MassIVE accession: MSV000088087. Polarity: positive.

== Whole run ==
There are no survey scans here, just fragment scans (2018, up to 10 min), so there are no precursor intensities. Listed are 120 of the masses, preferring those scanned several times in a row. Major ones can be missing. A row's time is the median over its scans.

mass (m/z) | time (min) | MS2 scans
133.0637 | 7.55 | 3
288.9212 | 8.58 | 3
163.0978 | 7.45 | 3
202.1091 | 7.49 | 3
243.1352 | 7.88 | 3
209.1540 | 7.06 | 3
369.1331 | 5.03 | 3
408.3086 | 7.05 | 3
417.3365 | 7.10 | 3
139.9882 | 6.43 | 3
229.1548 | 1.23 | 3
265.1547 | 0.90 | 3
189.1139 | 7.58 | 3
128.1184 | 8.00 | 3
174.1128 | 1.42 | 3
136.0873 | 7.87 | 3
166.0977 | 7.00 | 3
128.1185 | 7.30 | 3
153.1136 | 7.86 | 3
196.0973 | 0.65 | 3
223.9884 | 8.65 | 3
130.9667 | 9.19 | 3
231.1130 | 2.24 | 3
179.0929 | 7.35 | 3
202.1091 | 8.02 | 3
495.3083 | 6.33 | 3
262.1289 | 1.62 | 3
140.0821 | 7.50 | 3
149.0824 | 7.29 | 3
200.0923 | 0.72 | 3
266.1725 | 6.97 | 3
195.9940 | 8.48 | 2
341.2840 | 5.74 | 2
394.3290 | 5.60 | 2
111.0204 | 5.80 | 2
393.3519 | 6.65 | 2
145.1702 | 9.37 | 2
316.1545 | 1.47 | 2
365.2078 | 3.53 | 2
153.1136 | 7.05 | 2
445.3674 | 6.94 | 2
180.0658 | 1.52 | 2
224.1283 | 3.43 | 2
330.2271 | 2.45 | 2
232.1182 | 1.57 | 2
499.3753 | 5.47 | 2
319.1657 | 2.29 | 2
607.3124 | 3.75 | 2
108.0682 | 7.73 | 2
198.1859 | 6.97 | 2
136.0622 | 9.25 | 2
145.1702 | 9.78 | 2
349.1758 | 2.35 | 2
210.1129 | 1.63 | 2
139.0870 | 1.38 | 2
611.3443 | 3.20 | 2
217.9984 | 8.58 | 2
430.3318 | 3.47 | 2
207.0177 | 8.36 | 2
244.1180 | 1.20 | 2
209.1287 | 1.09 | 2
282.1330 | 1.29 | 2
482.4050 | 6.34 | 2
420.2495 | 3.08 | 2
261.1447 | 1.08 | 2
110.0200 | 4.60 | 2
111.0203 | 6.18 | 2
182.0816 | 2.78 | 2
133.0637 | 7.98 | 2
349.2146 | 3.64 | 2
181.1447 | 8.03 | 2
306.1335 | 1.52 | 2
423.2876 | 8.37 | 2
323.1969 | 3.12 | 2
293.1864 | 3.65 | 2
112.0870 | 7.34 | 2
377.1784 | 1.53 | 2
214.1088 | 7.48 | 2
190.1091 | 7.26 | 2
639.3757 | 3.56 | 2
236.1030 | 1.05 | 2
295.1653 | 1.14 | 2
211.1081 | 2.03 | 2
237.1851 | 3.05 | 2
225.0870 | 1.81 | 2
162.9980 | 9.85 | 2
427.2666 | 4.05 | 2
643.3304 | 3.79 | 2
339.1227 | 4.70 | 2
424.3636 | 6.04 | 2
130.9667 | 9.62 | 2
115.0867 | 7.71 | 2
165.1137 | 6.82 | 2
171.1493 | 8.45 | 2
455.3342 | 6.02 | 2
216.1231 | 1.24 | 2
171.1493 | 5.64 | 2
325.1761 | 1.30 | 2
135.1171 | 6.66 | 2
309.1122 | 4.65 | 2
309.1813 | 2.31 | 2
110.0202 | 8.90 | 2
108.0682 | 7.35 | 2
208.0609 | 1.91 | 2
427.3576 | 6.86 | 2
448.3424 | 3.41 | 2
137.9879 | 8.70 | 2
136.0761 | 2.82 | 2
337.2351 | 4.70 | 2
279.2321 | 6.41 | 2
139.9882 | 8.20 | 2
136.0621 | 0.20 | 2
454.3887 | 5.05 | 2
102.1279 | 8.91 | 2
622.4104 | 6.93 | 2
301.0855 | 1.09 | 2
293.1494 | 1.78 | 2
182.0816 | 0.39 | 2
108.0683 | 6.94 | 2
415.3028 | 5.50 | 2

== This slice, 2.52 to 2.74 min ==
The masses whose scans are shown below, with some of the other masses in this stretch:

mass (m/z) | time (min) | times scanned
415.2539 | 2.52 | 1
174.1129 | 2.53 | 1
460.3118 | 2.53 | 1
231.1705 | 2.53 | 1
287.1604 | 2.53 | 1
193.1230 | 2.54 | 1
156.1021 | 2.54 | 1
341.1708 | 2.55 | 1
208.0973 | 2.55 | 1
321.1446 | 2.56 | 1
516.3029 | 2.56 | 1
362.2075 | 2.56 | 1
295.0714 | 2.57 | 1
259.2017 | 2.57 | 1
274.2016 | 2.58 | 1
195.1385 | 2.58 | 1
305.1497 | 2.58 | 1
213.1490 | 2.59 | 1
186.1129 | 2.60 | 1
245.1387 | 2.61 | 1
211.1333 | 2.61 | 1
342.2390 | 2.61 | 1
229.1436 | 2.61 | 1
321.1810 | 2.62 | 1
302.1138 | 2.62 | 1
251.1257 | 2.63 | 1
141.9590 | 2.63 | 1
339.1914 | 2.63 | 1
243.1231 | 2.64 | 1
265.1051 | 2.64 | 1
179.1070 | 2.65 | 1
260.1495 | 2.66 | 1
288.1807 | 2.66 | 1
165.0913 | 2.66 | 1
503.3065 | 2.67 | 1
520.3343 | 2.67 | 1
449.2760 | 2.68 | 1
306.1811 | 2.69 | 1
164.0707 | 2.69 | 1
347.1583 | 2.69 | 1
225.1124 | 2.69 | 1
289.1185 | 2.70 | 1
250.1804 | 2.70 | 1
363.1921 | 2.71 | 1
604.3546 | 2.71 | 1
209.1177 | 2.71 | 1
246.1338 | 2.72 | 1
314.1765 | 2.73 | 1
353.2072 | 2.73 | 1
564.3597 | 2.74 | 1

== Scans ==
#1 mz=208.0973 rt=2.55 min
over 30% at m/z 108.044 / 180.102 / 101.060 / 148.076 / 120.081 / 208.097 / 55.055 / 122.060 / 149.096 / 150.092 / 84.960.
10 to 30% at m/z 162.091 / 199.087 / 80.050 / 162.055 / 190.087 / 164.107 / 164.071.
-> Ion formula C11H14NO3+; adduct and structure open. Estimated probability 0.94.
Peak formulas, by exact mass:
  55.055: C4H7+
  80.050: C5H6N+
  101.060: C5H9O2+
  108.044: C6H6NO+
  120.081: C8H10N+
  122.060: C7H8NO+
  148.076: C9H10NO+
  149.096: C10H13O+
  150.092: C9H12NO+
  162.055: C9H8NO2+
  162.091: C10H12NO+
  164.071: C9H10NO2+
  164.107: C10H14NO+
  180.102: C10H14NO2+
  190.087: C11H12NO2+
  208.097: precursor

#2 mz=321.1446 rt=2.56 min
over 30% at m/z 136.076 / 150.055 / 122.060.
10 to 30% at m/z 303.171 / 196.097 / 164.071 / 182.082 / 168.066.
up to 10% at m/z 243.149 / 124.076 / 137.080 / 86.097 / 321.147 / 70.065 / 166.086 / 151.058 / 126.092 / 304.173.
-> Tentative composition C16H21N2O5+. Estimated probability 0.67.
Peak formulas, by exact mass:
  70.065: C4H8N+
  86.097: C5H12N+
  122.060: C7H8NO+
  124.076: C7H10NO+
  126.092: C7H12NO+
  136.076: C8H10NO+
  150.055: C8H8NO2+
  164.071: C9H10NO2+
  166.086: C9H12NO2+
  168.066: C8H10NO3+
  182.082: C9H12NO3+
  196.097: C10H14NO3+
  243.149: C15H19N2O+
  321.147: precursor

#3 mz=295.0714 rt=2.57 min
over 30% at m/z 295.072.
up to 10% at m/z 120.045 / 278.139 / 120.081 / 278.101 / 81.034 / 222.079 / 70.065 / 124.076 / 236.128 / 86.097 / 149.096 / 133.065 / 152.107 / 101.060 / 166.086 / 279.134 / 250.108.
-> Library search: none. No formula scored well. By mass alone: 149.096 C10H13O+, 124.076 C7H10NO+, 101.060 C5H9O2+, 86.097 C5H12N+, 81.034 C5H5O+, 70.065 C4H8N+. Possible markers: 86.097 (leucine or isoleucine immonium), 70.065 (proline immonium).

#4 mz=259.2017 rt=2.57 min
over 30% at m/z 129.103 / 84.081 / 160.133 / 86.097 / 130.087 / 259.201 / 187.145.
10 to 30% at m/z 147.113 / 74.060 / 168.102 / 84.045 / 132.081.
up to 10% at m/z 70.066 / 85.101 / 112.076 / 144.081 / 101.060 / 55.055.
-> Likely formula C13H26N2O3 ([M+H]+, ion C13H27N2O3+). Estimated probability 0.93. Likely class: Carboxylic acids and derivatives.
Peak formulas, by exact mass:
  55.055: C4H7+
  70.066: C4H8N+
  74.060: C3H8NO+
  84.045: C4H6NO+
  84.081: C5H10N+
  85.101: C6H13+
  86.097: C5H12N+
  101.060: C5H9O2+
  112.076: C6H10NO+
  129.103: C6H13N2O+
  130.087: C6H12NO2+
  132.081: C9H10N+
  147.113: C6H15N2O2+
  160.133: C8H18NO2+
  187.145: C9H19N2O2+
  259.201: precursor
Structure candidates for C13H26N2O3 [M+H]+, most likely first:
  6-amino-2-(heptanoylamino)hexanoic acid, CCCCCCC(=O)NC(CCCCN)C(=O)O (in silico), p=0.13
  2-amino-6-(heptanoylamino)hexanoic acid, CCCCCCC(=O)NCCCCC(N)C(=O)O (in silico), p=0.04
  something else, p=0.83

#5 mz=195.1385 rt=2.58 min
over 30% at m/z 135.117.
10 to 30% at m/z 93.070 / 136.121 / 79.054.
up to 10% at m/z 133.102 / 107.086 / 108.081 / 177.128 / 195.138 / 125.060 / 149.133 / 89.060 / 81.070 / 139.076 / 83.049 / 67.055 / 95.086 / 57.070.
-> Ion formula C12H19O2+; adduct and structure open. Estimated probability 1.00.
Peak formulas, by exact mass:
  79.054: C6H7+
  93.070: C7H9+
  107.086: C8H11+
  125.060: C7H9O2+
  133.102: C10H13+
  135.117: C10H15+
  149.133: C11H17+
  177.128: C12H17O+
  195.138: precursor

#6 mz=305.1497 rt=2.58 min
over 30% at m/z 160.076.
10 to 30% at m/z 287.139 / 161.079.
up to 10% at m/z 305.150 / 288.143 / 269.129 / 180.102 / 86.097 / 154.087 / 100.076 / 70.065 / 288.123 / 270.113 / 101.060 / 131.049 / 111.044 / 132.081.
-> Likely formula C16H20N2O4 ([M+H]+, ion C16H21N2O4+). Estimated probability 1.00. Likely class: Indoles and derivatives.
Peak formulas, by exact mass:
  160.076: C10H10NO+
  269.129: C16H17N2O2+
  287.139: C16H19N2O3+
  305.150: precursor
Structure candidates for C16H20N2O4 [M+H]+, most likely first:
  O=C(O)CCCCC(=O)NCCc1c[nH]c2ccc(O)cc12 (in silico), p=0.20
  something else, p=0.80

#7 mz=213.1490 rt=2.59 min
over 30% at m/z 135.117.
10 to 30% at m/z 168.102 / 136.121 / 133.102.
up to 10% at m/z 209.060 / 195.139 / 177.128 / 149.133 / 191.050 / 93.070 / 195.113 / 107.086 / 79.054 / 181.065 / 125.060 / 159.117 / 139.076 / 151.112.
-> Likely formula C12H20O3 ([M+H]+, ion C12H21O3+). Estimated probability 0.95.
Peak formulas, by exact mass:
  79.054: C6H7+
  93.070: C7H9+
  107.086: C8H11+
  133.102: C10H13+
  135.117: C10H15+
  149.133: C11H17+
  177.128: C12H17O+
  195.139: C12H19O2+
Structure candidates for C12H20O3 [M+H]+, most likely first:
  cucurbic acid, CCC=CCC1C(O)CCC1CC(=O)O, p=0.49
  CCC=CCC1CCC(O)C1CC(=O)O, p=0.04
  CCCCCC12OC(=O)CC1CCC2O, p=0.03
  something else, p=0.44

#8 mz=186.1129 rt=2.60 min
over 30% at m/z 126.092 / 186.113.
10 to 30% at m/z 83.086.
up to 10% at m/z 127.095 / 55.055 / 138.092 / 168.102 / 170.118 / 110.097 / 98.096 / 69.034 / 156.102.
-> Ion formula C9H16NO3+; adduct and structure open. Estimated probability 0.99.
Peak formulas, by exact mass:
  55.055: C4H7+
  83.086: C6H11+
  126.092: C7H12NO+
  186.113: precursor

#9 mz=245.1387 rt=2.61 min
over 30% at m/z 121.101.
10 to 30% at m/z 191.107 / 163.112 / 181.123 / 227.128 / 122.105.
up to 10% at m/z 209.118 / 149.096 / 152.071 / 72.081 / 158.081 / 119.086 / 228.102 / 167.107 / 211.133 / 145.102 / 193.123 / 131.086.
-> Likely formula C12H20O5 ([M+H]+, ion C12H21O5+). Estimated probability 0.98.
Peak formulas, by exact mass:
  119.086: C9H11+
  121.101: C9H13+
  131.086: C10H11+
  145.102: C11H13+
  149.096: C10H13O+
  163.112: C11H15O+
  167.107: C10H15O2+
  181.123: C11H17O2+
  191.107: C12H15O2+
  209.118: C12H17O3+
  227.128: C12H19O4+

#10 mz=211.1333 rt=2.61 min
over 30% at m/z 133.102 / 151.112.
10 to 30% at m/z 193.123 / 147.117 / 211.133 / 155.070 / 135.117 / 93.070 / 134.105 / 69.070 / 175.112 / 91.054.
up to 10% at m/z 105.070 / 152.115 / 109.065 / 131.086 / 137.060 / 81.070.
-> Putatively Jasmonic acid (C12H18O3, [M+H]+): CCC=CCC1C(=O)CCC1CC(=O)O. Belongs to Lipids and lipid-like molecules / Fatty Acyls.
Peak formulas, by exact mass:
  69.070: C5H9+ from *CC=CCC
  81.070: C6H9+
  91.054: C7H7+
  93.070: C7H9+
  105.070: C8H9+
  109.065: C7H9O+
  131.086: C10H11+
  133.102: C10H13+
  137.060: C8H9O2+
  147.117: C11H15+
  151.112: C10H15O+ from *C1CCC(=O)C1CC=CCC
  155.070: C8H11O3+ from *CC1C(=O)CCC1CC(=O)O
  175.112: C12H15O+
  193.123: C12H17O2+
  211.133: precursor

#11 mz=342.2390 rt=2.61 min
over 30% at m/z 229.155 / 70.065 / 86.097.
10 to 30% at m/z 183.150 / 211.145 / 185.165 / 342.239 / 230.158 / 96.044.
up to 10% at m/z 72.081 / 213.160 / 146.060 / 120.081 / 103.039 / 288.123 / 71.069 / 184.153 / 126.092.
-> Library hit: diprotin A; C17H31N3O4; [M+H]+; CCC(C)C(N)C(=O)N1CCCC1C(=O)NC(C(=O)O)C(C)CC. Regioisomers cannot be ruled out by MS2. Compound class: Carboxylic acids and derivatives.
Peak formulas, by exact mass:
  70.065: C4H8N+
  72.081: C4H10N+
  86.097: C5H12N+
  183.150: C10H19N2O+
  211.145: C11H19N2O2+
  229.155: C11H21N2O3+
  342.239: precursor

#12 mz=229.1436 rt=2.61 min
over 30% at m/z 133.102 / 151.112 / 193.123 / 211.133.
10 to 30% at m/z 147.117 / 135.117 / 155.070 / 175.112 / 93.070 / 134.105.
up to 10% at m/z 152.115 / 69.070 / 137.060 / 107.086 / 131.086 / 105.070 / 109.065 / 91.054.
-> Likely formula C12H20O4 ([M+H]+, ion C12H21O4+). Estimated probability 0.94.
Peak formulas, by exact mass:
  69.070: C5H9+
  91.054: C7H7+
  93.070: C7H9+
  105.070: C8H9+
  107.086: C8H11+
  109.065: C7H9O+
  131.086: C10H11+
  133.102: C10H13+
  135.117: C10H15+
  147.117: C11H15+
  151.112: C10H15O+
  155.070: C8H11O3+
  175.112: C12H15O+
  193.123: C12H17O2+
  211.133: C12H19O3+
Structure candidates for C12H20O4 [M+H]+, most likely first:
  11-hydroxy-9,10-dihydrojasmonic acid, CC(O)CCCC1C(=O)CCC1CC(=O)O, p=0.09
  12-hydroxy-9,10-dihydrojasmonic acid, O=C(O)CC1CCC(=O)C1CCCCCO, p=0.06
  CCC(O)CCC1C(=O)CCC1CC(=O)O (in silico), p=0.03
  something else, p=0.82

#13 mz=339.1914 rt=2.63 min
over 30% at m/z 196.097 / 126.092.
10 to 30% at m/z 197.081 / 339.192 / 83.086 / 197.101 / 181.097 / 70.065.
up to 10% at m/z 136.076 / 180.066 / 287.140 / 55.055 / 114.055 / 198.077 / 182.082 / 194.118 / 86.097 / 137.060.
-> Tentative composition C17H27N2O5+. This ion alone may not settle the call. Estimated probability 0.59.
Peak formulas, by exact mass:
  55.055: C4H7+
  70.065: C4H8N+
  83.086: C6H11+
  86.097: C5H12N+
  114.055: C5H8NO2+
  126.092: C7H12NO+
  136.076: C8H10NO+
  137.060: C8H9O2+
  180.066: C9H10NO3+
  181.097: C9H13N2O2+
  182.082: C9H12NO3+
  194.118: C11H16NO2+
  196.097: C10H14NO3+
  197.081: C10H13O4+
  198.077: C9H12NO4+
  287.140: C16H19N2O3+
  339.192: precursor

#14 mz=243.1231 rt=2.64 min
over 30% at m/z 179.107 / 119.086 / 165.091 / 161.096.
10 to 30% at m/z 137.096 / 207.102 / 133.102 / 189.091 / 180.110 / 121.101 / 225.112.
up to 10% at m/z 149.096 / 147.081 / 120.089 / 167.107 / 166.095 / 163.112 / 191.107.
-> Ion formula C12H19O5+; adduct and structure open. Estimated probability 1.00.
Peak formulas, by exact mass:
  119.086: C9H11+
  121.101: C9H13+
  133.102: C10H13+
  137.096: C9H13O+
  147.081: C10H11O+
  149.096: C10H13O+
  161.096: C11H13O+
  163.112: C11H15O+
  165.091: C10H13O2+
  167.107: C10H15O2+
  179.107: C11H15O2+
  189.091: C12H13O2+
  207.102: C12H15O3+
  225.112: C12H17O4+

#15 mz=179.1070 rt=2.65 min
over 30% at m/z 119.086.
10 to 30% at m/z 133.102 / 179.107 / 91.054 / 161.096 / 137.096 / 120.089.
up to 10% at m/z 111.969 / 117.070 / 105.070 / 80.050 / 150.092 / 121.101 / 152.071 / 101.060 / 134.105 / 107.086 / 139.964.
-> Ion formula C11H15O2+; adduct and structure open. Estimated probability 1.00.
Peak formulas, by exact mass:
  91.054: C7H7+
  105.070: C8H9+
  117.070: C9H9+
  119.086: C9H11+
  121.101: C9H13+
  133.102: C10H13+
  137.096: C9H13O+
  161.096: C11H13O+
  179.107: precursor

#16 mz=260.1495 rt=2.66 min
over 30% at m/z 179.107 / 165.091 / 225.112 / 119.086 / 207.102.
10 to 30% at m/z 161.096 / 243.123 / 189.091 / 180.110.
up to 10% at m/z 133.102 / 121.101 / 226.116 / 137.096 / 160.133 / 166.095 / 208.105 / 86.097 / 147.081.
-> Ion formula C12H22NO5+; adduct and structure open. Estimated probability 1.00.
Peak formulas, by exact mass:
  119.086: C9H11+
  121.101: C9H13+
  133.102: C10H13+
  137.096: C9H13O+
  147.081: C10H11O+
  160.133: C8H18NO2+
  161.096: C11H13O+
  165.091: C10H13O2+
  179.107: C11H15O2+
  189.091: C12H13O2+
  207.102: C12H15O3+
  225.112: C12H17O4+
  243.123: C12H19O5+

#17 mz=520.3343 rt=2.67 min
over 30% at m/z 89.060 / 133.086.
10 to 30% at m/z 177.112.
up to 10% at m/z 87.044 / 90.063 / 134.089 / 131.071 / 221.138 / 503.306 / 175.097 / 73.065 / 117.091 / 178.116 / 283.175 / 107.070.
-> [M+NH4]+, C22H46O12, O(CCOCCO)CCOCCOCCOCCOCCOCCOCCOCCOCCO, undecaethylene glycol [level 2]. Class: Organic oxygen compounds / Organooxygen compounds.
Peak formulas, by exact mass:
  73.065: C4H9O+
  87.044: C4H7O2+
  89.060: C4H9O2+ from *CCOCCO
  131.071: C6H11O3+
  133.086: C6H13O3+ from *CCOCCOCCO
  175.097: C8H15O4+
  177.112: C8H17O4+ from *CCOCCOCCOCCO
  221.138: C10H21O5+ from *CCOCCOCCOCCOCCO
  503.306: C22H47O12+

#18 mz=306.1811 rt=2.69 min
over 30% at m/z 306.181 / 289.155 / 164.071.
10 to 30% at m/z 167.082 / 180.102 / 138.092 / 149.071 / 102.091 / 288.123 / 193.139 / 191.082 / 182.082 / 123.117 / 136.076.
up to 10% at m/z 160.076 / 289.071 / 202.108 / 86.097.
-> Tentative composition C16H24N3O3+. Estimated probability 0.59.
Peak formulas, by exact mass:
  86.097: C5H12N+
  102.091: C5H12NO+
  123.117: C9H15+
  136.076: C8H10NO+
  138.092: C8H12NO+
  149.071: C8H9N2O+
  160.076: C10H10NO+
  164.071: C9H10NO2+
  167.082: C8H11N2O2+
  180.102: C10H14NO2+
  182.082: C9H12NO3+
  191.082: C10H11N2O2+
  289.155: C16H21N2O3+
  306.181: precursor

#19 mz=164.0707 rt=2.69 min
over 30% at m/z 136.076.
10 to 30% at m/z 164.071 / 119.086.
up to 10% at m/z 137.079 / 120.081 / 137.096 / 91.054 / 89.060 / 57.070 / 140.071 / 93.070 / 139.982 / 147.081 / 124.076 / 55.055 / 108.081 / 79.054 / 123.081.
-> Ion formula C9H10NO2+; adduct and structure open. Estimated probability 0.95.
Peak formulas, by exact mass:
  91.054: C7H7+
  120.081: C8H10N+
  136.076: C8H10NO+
  164.071: precursor

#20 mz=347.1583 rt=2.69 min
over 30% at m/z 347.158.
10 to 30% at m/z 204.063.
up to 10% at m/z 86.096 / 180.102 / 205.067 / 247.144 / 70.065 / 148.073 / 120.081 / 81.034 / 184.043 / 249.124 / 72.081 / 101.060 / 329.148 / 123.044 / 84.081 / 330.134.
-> Tentative composition C16H24N2NaO5+. This ion alone may not settle the call. Estimated probability 0.76.
Peak formulas, by exact mass:
  70.065: C4H8N+
  72.081: C4H10N+
  81.034: C5H5O+
  84.081: C5H10N+
  86.096: C5H12N+
  101.060: C5H9O2+
  120.081: C8H10N+
  123.044: C7H7O2+
  148.073: C7H11NNaO+
  180.102: C10H14NO2+
  204.063: C9H11NNaO3+
  247.144: C14H19N2O2+
  249.124: C13H17N2O3+
  329.148: C16H22N2NaO4+
  347.158: precursor

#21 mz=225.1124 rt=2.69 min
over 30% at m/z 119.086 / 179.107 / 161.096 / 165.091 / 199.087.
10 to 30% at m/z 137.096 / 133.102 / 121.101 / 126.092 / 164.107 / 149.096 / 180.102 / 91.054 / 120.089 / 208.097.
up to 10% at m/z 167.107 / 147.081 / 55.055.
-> Likely formula C12H16O4 ([M+H]+, ion C12H17O4+). Estimated probability 0.88.
Peak formulas, by exact mass:
  55.055: C4H7+
  91.054: C7H7+
  119.086: C9H11+
  121.101: C9H13+
  133.102: C10H13+
  137.096: C9H13O+
  147.081: C10H11O+
  149.096: C10H13O+
  161.096: C11H13O+
  165.091: C10H13O2+
  167.107: C10H15O2+
  179.107: C11H15O2+

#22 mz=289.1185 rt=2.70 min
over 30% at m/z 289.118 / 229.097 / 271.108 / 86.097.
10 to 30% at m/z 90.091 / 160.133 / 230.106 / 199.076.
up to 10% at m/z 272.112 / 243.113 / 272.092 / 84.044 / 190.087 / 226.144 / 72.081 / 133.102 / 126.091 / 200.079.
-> Likely formula C15H16N2O4 ([M+H]+, ion C15H17N2O4+). Estimated probability 0.72.
Peak formulas, by exact mass:
  72.081: C4H10N+
  84.044: C4H6NO+
  86.097: C5H12N+
  126.091: C7H12NO+
  133.102: C10H13+
  190.087: C11H12NO2+
  199.076: C13H11O2+
  229.097: C13H13N2O2+
  230.106: C13H14N2O2+•
  243.113: C14H15N2O2+
  271.108: C15H15N2O3+
  272.092: C15H14NO4+
  289.118: precursor

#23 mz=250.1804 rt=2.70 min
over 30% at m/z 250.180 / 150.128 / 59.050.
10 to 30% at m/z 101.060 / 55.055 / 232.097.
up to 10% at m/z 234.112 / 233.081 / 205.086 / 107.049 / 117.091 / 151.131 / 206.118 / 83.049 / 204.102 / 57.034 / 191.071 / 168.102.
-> Ion formula C15H24NO2+; adduct and structure open. Estimated probability 0.98.
Peak formulas, by exact mass:
  55.055: C4H7+
  57.034: C3H5O+
  59.050: C3H7O+
  83.049: C5H7O+
  101.060: C5H9O2+
  107.049: C7H7O+
  117.091: C6H13O2+
  150.128: C10H16N+
  168.102: C9H14NO2+
  206.118: C12H16NO2+
  250.180: precursor

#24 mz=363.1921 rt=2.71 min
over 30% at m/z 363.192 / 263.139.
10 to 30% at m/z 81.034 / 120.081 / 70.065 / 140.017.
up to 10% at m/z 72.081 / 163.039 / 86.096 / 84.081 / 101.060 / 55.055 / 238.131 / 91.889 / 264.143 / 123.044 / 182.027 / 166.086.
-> Tentative composition C19H27N2O5+. Estimated probability 0.53.
Peak formulas, by exact mass:
  55.055: C4H7+
  70.065: C4H8N+
  72.081: C4H10N+
  81.034: C5H5O+
  84.081: C5H10N+
  86.096: C5H12N+
  101.060: C5H9O2+
  120.081: C8H10N+
  123.044: C7H7O2+
  163.039: C9H7O3+
  166.086: C9H12NO2+
  238.131: C12H18N2O3+•
  263.139: C14H19N2O3+
  363.192: precursor
Structure candidates for C19H26N2O5 [M+H]+, most likely first:
  CC(C)(C)OC(=O)NC(Cc1ccccc1)C(=O)N1CCCC1C(=O)O, p=0.38
  CC(C)(C)OC(=O)N1CCCC1C(=O)NC(Cc1ccccc1)C(=O)O, p=0.06
  something else, p=0.56

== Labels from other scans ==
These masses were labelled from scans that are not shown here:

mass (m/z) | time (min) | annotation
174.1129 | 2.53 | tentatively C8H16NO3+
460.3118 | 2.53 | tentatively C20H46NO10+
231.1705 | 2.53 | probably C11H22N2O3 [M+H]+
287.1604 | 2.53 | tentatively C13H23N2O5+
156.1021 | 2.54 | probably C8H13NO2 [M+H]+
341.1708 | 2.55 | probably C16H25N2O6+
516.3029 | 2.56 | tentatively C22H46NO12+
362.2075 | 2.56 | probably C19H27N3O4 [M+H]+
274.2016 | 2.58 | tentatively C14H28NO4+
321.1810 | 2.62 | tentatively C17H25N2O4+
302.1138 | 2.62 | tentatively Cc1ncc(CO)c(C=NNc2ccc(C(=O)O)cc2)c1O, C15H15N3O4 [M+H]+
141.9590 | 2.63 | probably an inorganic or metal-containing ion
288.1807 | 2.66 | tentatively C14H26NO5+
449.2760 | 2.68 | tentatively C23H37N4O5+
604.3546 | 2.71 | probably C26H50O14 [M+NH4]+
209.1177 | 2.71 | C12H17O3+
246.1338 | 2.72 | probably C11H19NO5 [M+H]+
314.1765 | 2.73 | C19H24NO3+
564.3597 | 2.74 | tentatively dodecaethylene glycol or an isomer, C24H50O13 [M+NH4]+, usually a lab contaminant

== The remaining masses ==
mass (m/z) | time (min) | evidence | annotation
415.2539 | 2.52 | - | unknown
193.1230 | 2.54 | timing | probably [M+H-H2O]+ of the molecule that gives 211.1333 (putatively Jasmonic acid)
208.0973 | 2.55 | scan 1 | C11H14NO3+
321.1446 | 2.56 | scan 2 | tentatively C16H21N2O5+
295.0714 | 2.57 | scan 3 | unknown
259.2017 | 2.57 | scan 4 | probably C13H26N2O3 [M+H]+
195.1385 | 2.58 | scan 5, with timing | probably [M+H-H2O]+ of the molecule that gives 213.1490 (C12H20O3)
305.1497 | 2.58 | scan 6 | probably C16H20N2O4 [M+H]+
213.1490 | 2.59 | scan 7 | probably C12H20O3 [M+H]+
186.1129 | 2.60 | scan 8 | C9H16NO3+
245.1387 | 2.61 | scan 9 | probably C12H20O5 [M+H]+
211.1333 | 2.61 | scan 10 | putatively Jasmonic acid, C12H18O3 [M+H]+
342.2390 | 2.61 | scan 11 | putatively diprotin A or an isomer, C17H31N3O4 [M+H]+
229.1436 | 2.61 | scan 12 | probably C12H20O4 [M+H]+
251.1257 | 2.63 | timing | probably [M+Na]+ of the molecule that gives 229.1436 (C12H20O4)
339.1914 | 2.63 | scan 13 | tentatively C17H27N2O5+
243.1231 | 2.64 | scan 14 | C12H19O5+
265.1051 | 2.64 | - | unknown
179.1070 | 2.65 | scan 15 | C11H15O2+
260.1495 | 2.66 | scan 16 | C12H22NO5+
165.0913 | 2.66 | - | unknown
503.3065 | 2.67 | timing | probably [M+H]+ of the molecule that gives 520.3343 (putatively undecaethylene glycol), usually a lab contaminant
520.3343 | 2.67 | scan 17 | putatively undecaethylene glycol, C22H46O12 [M+NH4]+, usually a lab contaminant
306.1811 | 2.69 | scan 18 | tentatively C16H24N3O3+
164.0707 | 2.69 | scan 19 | C9H10NO2+
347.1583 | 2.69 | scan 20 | tentatively C16H24N2NaO5+
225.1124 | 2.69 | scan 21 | probably C12H16O4 [M+H]+
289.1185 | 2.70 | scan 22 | probably C15H16N2O4 [M+H]+
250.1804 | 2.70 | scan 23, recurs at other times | C15H24NO2+ (perhaps background, or a peak's tail)
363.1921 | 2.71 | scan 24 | tentatively C19H27N2O5+
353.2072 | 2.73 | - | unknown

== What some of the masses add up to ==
- At 2.59 min, 2 masses probably come from one molecule, C12H20O3: 213.1490 [M+H]+ and 195.1385 [M+H-H2O]+.
- At 2.61 min, 2 masses probably come from one molecule, putatively Jasmonic acid (C12H18O3): 211.1333 [M+H]+ and 193.1230 [M+H-H2O]+.
- At 2.61 min, 2 masses probably come from one molecule, C12H20O4: 229.1436 [M+H]+ and 251.1257 [M+Na]+.
- At 2.67 min, 2 masses probably come from one molecule, putatively undecaethylene glycol (C22H46O12), usually a lab contaminant: 520.3343 [M+NH4]+ and 503.3065 [M+H]+.